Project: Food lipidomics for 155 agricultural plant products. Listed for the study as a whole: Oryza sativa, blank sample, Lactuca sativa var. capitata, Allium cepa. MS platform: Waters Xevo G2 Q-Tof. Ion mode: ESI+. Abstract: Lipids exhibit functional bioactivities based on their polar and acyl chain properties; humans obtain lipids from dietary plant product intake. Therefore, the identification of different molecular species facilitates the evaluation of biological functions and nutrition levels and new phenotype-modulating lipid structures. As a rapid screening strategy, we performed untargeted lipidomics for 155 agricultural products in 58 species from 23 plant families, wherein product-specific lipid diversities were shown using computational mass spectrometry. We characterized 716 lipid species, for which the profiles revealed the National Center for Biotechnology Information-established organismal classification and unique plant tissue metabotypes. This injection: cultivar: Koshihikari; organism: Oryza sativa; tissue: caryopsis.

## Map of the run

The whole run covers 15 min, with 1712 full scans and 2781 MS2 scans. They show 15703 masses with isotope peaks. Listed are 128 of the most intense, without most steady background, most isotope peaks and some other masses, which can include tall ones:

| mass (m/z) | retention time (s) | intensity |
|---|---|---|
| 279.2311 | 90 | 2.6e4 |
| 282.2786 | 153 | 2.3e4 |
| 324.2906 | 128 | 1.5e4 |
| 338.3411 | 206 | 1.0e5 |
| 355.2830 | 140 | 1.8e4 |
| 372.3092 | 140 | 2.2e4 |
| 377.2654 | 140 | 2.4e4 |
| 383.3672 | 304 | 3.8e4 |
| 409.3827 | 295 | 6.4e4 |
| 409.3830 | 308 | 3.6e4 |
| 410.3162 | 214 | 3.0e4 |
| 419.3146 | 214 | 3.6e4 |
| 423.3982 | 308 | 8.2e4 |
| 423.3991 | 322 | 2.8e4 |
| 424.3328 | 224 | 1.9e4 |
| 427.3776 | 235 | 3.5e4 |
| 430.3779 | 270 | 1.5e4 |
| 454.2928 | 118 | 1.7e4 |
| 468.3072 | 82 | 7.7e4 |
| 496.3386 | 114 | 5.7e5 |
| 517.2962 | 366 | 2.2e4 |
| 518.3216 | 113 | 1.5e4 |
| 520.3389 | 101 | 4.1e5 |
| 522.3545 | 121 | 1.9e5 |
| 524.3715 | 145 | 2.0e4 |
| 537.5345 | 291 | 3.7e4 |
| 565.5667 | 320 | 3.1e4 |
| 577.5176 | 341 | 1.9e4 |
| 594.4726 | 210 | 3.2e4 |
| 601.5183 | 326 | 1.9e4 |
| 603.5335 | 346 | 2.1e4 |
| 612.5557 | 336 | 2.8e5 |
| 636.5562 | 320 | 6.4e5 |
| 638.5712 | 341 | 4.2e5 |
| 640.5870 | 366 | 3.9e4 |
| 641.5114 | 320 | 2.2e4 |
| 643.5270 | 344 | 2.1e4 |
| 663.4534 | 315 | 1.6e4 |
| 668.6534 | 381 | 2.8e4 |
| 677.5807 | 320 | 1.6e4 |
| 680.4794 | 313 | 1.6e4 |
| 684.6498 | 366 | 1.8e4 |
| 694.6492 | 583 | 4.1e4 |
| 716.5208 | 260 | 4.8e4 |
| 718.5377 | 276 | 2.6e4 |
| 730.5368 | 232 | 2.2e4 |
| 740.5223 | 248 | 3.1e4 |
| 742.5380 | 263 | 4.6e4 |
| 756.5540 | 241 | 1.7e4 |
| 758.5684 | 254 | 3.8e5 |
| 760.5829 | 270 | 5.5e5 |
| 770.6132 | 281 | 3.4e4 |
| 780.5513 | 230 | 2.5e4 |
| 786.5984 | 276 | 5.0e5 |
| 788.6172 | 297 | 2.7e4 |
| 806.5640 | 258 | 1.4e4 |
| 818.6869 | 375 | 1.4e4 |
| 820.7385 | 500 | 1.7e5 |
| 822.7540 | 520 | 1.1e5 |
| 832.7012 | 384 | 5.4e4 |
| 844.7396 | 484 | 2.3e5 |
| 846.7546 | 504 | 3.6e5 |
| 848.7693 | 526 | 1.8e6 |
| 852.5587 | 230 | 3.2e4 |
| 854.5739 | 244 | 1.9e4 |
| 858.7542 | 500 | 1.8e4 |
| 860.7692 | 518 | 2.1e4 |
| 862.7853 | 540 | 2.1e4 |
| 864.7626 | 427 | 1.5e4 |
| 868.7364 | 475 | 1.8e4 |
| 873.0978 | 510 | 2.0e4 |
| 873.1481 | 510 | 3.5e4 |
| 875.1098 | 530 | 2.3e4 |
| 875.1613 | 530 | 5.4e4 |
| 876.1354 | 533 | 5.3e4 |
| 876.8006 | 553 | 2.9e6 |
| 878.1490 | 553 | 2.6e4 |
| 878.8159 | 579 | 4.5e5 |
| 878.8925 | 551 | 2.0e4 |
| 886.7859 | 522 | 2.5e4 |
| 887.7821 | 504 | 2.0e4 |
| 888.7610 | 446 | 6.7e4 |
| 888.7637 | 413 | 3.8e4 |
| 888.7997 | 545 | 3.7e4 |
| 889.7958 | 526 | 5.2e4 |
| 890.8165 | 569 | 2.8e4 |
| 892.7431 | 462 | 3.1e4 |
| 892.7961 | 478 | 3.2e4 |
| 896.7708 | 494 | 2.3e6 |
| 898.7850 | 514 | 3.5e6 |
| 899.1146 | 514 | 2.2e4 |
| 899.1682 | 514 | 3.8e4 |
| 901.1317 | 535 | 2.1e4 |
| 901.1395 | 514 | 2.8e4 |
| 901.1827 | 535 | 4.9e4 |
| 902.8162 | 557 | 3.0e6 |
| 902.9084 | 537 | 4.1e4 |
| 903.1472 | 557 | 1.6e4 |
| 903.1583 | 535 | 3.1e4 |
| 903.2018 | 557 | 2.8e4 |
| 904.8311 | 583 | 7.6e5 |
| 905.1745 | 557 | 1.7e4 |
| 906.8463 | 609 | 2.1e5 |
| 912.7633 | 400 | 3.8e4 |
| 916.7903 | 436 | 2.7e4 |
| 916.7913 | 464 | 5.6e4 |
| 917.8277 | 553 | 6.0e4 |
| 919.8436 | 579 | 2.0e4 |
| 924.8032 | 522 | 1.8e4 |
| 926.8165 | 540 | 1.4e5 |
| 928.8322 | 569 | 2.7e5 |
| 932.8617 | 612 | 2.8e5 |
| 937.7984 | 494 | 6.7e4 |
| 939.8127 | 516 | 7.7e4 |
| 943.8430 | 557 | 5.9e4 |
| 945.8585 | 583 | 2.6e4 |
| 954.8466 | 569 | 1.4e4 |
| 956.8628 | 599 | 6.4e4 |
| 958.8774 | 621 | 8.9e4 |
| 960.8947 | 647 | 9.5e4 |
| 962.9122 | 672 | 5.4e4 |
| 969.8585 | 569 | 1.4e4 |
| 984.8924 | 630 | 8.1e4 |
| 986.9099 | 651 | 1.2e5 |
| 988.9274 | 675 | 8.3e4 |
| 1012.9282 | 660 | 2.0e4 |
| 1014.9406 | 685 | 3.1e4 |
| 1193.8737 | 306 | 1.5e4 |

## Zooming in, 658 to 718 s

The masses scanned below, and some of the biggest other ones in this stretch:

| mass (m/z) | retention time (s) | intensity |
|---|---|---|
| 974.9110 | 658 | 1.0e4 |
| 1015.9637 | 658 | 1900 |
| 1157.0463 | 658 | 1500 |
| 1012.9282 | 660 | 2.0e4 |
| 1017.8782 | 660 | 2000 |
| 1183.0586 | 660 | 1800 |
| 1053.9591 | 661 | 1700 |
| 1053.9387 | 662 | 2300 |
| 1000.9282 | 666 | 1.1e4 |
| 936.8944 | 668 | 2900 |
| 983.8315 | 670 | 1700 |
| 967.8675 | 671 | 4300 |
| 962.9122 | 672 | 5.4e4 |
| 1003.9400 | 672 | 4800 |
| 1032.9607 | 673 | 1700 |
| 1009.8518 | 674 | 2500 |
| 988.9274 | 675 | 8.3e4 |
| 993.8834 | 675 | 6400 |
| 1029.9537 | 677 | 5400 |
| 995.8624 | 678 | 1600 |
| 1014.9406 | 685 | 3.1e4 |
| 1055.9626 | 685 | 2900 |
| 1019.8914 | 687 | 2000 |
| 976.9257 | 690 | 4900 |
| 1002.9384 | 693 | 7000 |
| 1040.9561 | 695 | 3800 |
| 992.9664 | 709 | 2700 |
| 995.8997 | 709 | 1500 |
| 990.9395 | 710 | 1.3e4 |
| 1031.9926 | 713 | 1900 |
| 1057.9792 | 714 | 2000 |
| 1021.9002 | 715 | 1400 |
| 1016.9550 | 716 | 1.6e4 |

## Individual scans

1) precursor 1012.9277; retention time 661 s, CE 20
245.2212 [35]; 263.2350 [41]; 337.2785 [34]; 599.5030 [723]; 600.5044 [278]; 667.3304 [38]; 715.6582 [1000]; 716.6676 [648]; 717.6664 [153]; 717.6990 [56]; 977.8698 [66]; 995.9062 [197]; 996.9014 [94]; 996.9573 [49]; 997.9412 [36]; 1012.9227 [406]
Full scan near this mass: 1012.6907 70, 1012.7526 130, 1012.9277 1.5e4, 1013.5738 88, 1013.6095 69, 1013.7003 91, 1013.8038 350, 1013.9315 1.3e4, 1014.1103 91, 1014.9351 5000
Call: [M+NH4]+ of TG 62:4, C65H118O6 (rule-based lipid annotation). Only the total of carbons and double bonds is known.
Assigned peaks:
  m/z 599.5030 C39H67O4+
  m/z 715.6582 C47H87O4+
  m/z 716.6676 C47H88O4+•
  m/z 717.6664 C46H87NO4+•
  m/z 1012.9227 C65H122NO6+ precursor

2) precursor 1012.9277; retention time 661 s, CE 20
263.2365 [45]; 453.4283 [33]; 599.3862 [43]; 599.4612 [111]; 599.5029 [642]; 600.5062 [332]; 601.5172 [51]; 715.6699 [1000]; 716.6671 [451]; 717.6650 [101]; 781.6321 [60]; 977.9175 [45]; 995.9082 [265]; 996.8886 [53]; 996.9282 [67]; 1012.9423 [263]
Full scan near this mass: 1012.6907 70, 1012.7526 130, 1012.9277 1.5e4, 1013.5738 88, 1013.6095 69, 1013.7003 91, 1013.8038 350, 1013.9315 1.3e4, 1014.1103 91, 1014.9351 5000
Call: Ion formula C65H122NO6+; adduct and structure open. Likely class: Glycerolipids.
Assigned peaks:
  m/z 263.2365 C18H31O+
  m/z 599.5029 C39H67O4+
  m/z 601.5172 C39H69O4+
  m/z 716.6671 C47H88O4+•
  m/z 717.6650 C46H87NO4+•

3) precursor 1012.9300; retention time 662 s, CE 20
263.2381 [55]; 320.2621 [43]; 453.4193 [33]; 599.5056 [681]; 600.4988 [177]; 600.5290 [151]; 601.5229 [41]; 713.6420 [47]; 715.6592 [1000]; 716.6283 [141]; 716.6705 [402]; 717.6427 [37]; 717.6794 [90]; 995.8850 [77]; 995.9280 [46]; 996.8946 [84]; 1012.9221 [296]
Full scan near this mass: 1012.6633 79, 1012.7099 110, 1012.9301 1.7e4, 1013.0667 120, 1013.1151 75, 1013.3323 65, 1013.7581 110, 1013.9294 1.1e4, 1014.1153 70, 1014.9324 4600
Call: Lipid: TG 62:4 (C65H118O6, [M+NH4]+).
Assigned peaks:
  m/z 263.2381 C18H31O+
  m/z 599.5056 C39H67O4+
  m/z 600.4988 C38H66NO4+
  m/z 713.6420 C47H85O4+
  m/z 715.6592 C47H87O4+
  m/z 716.6283 C46H84O5+•
  m/z 716.6705 C47H88O4+•
  m/z 717.6794 C47H89O4+
  m/z 996.8946 C64H118NO6+ (CH4 lost)
  m/z 1012.9221 C65H122NO6+ precursor

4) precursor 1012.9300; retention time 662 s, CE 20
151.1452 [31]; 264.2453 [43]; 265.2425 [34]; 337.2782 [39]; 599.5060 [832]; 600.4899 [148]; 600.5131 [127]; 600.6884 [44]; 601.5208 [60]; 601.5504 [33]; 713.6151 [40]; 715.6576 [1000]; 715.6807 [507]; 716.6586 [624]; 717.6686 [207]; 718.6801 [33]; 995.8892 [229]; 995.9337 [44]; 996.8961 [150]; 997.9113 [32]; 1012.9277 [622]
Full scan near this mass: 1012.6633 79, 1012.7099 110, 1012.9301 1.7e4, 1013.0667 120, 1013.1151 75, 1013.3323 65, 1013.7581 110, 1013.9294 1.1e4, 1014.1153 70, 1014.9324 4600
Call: Ion formula C65H122NO6+; adduct and structure open. Likely class: Glycerolipids.
Assigned peaks:
  m/z 599.5060 C39H67O4+
  m/z 600.5131 C39H68O4+•
  m/z 601.5208 C39H69O4+
  m/z 715.6576 C47H87O4+
  m/z 715.6807 C44H91O6+
  m/z 716.6586 C46H86NO4+
  m/z 996.8961 C64H118NO6+ (CH4 lost)
  m/z 1012.9277 C65H122NO6+ precursor

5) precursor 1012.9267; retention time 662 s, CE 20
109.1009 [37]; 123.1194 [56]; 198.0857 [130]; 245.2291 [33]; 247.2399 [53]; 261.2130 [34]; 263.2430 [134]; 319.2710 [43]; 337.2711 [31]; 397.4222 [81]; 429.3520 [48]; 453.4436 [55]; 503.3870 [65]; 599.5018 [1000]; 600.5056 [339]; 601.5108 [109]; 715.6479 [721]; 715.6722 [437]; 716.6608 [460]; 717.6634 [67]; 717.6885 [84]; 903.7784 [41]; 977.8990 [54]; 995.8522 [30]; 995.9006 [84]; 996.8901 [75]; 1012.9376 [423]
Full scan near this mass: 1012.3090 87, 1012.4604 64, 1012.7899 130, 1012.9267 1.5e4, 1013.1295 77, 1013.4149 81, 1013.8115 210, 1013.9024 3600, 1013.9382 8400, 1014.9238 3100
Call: Ion formula C65H122NO6+; adduct and structure open. Likely class: Glycerolipids.
Assigned peaks:
  m/z 429.3520 C32H45+
  m/z 453.4436 C33H57+
  m/z 503.3870 C35H51O2+
  m/z 599.5018 C39H67O4+
  m/z 715.6479 C46H85NO4+•
  m/z 995.9006 C65H119O6+ (NH3 lost)
  m/z 996.8901 C64H118NO6+ (CH4 lost)
  m/z 1012.9376 C65H122NO6+ precursor

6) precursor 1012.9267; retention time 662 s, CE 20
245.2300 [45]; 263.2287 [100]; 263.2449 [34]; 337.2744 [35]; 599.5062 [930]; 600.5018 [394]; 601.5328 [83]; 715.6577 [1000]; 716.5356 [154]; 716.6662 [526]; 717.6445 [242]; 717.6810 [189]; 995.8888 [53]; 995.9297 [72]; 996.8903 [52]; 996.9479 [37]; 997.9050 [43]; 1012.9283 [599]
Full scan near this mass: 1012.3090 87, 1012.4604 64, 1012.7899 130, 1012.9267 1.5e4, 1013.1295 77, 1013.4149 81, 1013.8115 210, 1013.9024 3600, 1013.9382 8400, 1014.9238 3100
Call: Ion formula C65H122NO6+; adduct and structure open. Likely class: Glycerolipids.
Assigned peaks:
  m/z 599.5062 C39H67O4+
  m/z 600.5018 C38H66NO4+
  m/z 715.6577 C47H87O4+
  m/z 716.6662 C47H88O4+•
  m/z 996.8903 C64H118NO6+ (CH4 lost)
  m/z 1012.9283 C65H122NO6+ precursor

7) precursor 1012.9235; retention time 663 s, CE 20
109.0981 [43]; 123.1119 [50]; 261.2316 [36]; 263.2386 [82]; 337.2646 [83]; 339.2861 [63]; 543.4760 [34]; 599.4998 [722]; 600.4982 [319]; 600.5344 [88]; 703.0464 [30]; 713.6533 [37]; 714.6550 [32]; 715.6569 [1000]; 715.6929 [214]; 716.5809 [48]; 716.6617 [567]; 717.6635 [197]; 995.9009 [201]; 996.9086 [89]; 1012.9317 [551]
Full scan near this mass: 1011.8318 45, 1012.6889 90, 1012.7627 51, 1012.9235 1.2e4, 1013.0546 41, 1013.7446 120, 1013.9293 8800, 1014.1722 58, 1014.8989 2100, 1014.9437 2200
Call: Ion formula C65H122NO6+; adduct and structure open. Likely class: Glycerolipids.
Assigned peaks:
  m/z 600.4982 C38H66NO4+
  m/z 600.5344 C39H70NO3+
  m/z 715.6569 C47H87O4+
  m/z 715.6929 C48H91O3+
  m/z 716.5809 C44H78NO6+
  m/z 995.9009 C65H119O6+ (NH3 lost)
  m/z 1012.9317 C65H122NO6+ precursor

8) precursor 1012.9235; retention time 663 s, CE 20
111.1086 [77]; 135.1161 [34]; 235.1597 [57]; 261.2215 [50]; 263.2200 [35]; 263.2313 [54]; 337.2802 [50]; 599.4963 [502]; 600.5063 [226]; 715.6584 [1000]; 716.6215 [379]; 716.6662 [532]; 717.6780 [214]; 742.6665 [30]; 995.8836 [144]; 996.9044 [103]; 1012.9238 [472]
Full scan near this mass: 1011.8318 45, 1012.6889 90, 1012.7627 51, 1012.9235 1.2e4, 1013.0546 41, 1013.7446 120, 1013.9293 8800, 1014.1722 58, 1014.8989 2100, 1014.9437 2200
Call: Ion formula C65H122NO6+; adduct and structure open. Likely class: Glycerolipids.
Assigned peaks:
  m/z 261.2215 C18H29O+
  m/z 715.6584 C47H87O4+
  m/z 716.6215 C45H82NO5+
  m/z 716.6662 C47H88O4+•
  m/z 717.6780 C47H89O4+
  m/z 996.9044 C65H120O6+•
  m/z 1012.9238 C65H122NO6+ precursor

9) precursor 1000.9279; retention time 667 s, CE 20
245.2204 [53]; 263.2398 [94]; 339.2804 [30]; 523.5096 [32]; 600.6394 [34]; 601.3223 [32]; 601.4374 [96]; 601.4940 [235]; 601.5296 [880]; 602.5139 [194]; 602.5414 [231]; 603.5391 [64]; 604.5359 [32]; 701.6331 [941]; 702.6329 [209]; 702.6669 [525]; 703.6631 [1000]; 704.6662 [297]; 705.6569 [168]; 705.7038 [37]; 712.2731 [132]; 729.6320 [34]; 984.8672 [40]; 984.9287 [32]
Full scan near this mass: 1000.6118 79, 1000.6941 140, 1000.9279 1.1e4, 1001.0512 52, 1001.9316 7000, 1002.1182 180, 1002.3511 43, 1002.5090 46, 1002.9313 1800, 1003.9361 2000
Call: Ion formula C64H122NO6+; adduct and structure open. Likely class: Glycerolipids. A better scan would help confirm this.
Assigned peaks:
  m/z 602.5139 C38H68NO4+
  m/z 701.6331 C45H83NO4+•
  m/z 703.6631 C46H87O4+

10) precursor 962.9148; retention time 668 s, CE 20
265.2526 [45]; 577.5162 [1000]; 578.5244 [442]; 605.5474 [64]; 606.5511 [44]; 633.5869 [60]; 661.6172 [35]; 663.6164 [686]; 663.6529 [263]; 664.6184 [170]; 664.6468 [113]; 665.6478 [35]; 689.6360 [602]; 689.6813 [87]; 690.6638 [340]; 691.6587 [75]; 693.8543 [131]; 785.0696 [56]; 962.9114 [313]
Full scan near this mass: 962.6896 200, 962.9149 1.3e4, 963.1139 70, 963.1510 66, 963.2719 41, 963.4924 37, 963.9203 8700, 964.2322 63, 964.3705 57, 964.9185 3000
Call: Ion formula C61H120NO6+; adduct and structure open. Likely class: Glycerolipids.
Assigned peaks:
  m/z 265.2526 C18H33O+
  m/z 577.5162 C37H69O4+
  m/z 605.5474 C39H73O4+
  m/z 689.6813 C46H89O3+
  m/z 691.6587 C45H87O4+
  m/z 962.9114 C61H120NO6+ precursor

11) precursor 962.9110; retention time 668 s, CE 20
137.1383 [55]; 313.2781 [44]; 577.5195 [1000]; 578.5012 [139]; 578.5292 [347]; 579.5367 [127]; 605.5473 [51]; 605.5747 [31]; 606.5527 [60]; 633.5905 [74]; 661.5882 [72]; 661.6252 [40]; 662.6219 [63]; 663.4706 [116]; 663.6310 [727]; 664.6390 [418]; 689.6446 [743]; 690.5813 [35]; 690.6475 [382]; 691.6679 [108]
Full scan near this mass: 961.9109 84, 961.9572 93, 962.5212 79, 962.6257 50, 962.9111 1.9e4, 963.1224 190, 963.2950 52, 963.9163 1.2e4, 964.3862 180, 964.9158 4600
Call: triacylglycerol; TG 58:1; C61H116O6; [M+NH4]+.
Assigned peaks:
  m/z 577.5195 C37H69O4+
  m/z 579.5367 C37H71O4+
  m/z 605.5473 C39H73O4+
  m/z 663.6310 C43H83O4+
  m/z 689.6446 C45H85O4+

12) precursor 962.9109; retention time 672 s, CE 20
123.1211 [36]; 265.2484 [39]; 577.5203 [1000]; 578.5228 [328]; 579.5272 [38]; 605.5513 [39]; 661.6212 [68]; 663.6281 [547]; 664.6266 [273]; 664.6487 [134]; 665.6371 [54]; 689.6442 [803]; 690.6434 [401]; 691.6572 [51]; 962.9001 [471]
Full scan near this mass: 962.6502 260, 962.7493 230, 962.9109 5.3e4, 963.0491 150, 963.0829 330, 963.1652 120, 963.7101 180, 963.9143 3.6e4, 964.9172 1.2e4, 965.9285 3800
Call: Ion formula C61H120NO6+; adduct and structure open. Likely class: Glycerolipids.
Assigned peaks:
  m/z 577.5203 C37H69O4+
  m/z 663.6281 C43H83O4+
  m/z 664.6266 C42H82NO4+
  m/z 689.6442 C45H85O4+
  m/z 690.6434 C44H84NO4+
  m/z 691.6572 C45H87O4+
  m/z 962.9001 C61H120NO6+ precursor

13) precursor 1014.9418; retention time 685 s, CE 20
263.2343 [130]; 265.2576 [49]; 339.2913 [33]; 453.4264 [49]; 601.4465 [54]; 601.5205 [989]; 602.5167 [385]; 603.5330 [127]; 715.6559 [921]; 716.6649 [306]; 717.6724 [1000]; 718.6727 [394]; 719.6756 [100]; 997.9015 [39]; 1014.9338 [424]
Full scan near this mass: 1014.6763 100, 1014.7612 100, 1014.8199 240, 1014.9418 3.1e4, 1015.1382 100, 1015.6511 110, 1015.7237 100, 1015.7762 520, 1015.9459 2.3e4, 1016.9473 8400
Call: Ion formula C65H124NO6+; adduct and structure open. Likely class: Glycerolipids.
Assigned peaks:
  m/z 601.5205 C39H69O4+
  m/z 602.5167 C38H68NO4+
  m/z 603.5330 C39H71O4+
  m/z 716.6649 C47H88O4+•
  m/z 717.6724 C47H89O4+
  m/z 718.6727 C46H88NO4+
  m/z 1014.9338 C65H124NO6+ precursor

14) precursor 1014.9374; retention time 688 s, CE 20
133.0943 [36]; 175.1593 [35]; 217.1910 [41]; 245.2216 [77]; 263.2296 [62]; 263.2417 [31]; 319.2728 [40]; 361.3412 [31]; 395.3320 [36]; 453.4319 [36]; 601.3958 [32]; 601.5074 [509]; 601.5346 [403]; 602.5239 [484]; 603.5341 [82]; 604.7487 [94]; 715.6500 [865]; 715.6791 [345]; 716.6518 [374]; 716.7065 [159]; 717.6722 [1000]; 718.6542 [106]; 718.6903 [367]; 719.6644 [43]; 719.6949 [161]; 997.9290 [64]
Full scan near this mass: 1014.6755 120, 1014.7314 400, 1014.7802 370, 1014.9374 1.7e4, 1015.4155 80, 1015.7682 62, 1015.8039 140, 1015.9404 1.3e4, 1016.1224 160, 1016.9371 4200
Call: Ion formula C65H124NO6+; adduct and structure open. Likely class: Glycerolipids. A better scan would help confirm this.
Assigned peaks:
  m/z 601.5074 C38H67NO4+•
  m/z 602.5239 C39H70O4+•
  m/z 603.5341 C39H71O4+
  m/z 715.6500 C46H85NO4+•
  m/z 715.6791 C44H91O6+
  m/z 717.6722 C47H89O4+

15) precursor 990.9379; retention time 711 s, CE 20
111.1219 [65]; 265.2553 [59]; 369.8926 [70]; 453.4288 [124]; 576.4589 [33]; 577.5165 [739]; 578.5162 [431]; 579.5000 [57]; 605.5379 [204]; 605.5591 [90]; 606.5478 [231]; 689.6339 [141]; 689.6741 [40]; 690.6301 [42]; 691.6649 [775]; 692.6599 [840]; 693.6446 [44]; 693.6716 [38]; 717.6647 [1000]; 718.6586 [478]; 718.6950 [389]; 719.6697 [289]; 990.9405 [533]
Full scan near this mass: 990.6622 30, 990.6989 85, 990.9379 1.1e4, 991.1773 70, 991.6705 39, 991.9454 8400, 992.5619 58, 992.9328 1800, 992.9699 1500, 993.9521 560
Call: Ion formula C63H124NO6+; adduct and structure open. Likely class: Glycerolipids. A better scan would help confirm this.
Assigned peaks:
  m/z 453.4288 C29H57O3+
  m/z 577.5165 C37H69O4+
  m/z 578.5162 C36H68NO4+
  m/z 579.5000 C36H67O5+
  m/z 605.5379 C38H71NO4+•
  m/z 606.5478 C38H72NO4+
  m/z 689.6339 C44H83NO4+•
  m/z 717.6647 C46H87NO4+•
  m/z 990.9405 C63H124NO6+ precursor

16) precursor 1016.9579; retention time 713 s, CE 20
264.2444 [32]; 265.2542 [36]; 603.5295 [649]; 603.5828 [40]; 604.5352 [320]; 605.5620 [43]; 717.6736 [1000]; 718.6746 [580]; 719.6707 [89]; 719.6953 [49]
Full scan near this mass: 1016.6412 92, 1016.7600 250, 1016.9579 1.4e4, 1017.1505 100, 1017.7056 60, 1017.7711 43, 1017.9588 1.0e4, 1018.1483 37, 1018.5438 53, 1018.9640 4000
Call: Ion formula C65H126NO6+; adduct and structure open. Likely class: Glycerolipids. A better scan would help confirm this.
Assigned peaks:
  m/z 717.6736 C47H89O4+
  m/z 718.6746 C46H88NO4+

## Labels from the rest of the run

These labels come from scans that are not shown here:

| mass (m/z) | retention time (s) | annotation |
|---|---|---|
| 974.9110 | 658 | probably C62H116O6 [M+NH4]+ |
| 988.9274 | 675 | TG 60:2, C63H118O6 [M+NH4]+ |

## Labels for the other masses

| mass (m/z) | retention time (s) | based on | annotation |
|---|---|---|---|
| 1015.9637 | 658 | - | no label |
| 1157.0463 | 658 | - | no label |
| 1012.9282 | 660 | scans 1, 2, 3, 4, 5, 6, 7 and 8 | TG 62:4, C65H118O6 [M+NH4]+ |
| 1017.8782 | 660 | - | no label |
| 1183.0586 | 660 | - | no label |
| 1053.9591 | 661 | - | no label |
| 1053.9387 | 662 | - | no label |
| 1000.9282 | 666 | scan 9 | probably C64H122NO6+ |
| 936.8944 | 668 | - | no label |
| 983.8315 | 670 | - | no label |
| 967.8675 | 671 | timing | probably [M+Na]+ of the molecule that gives 962.9122 (TG 58:1) |
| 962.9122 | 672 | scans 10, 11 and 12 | TG 58:1, C61H116O6 [M+NH4]+ |
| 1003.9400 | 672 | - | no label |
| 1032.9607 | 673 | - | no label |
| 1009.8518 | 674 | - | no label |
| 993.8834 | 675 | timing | probably [M+Na]+ of the molecule that gives 988.9274 (TG 60:2) |
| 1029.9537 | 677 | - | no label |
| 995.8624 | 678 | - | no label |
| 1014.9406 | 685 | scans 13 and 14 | C65H124NO6+ |
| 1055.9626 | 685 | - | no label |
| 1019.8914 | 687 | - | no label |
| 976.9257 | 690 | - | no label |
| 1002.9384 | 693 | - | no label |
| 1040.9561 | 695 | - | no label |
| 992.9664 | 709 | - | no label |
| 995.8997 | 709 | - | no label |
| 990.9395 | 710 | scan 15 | probably C63H124NO6+ |
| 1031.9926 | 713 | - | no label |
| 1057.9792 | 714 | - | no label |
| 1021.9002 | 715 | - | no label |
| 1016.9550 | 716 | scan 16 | probably C65H126NO6+ |

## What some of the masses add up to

- At 672 s, 2 masses probably come from one molecule, TG 58:1 (C61H116O6): 962.9122 [M+NH4]+ and 967.8675 [M+Na]+.
- At 675 s, 2 masses probably come from one molecule, TG 60:2 (C63H118O6): 988.9274 [M+NH4]+ and 993.8834 [M+Na]+.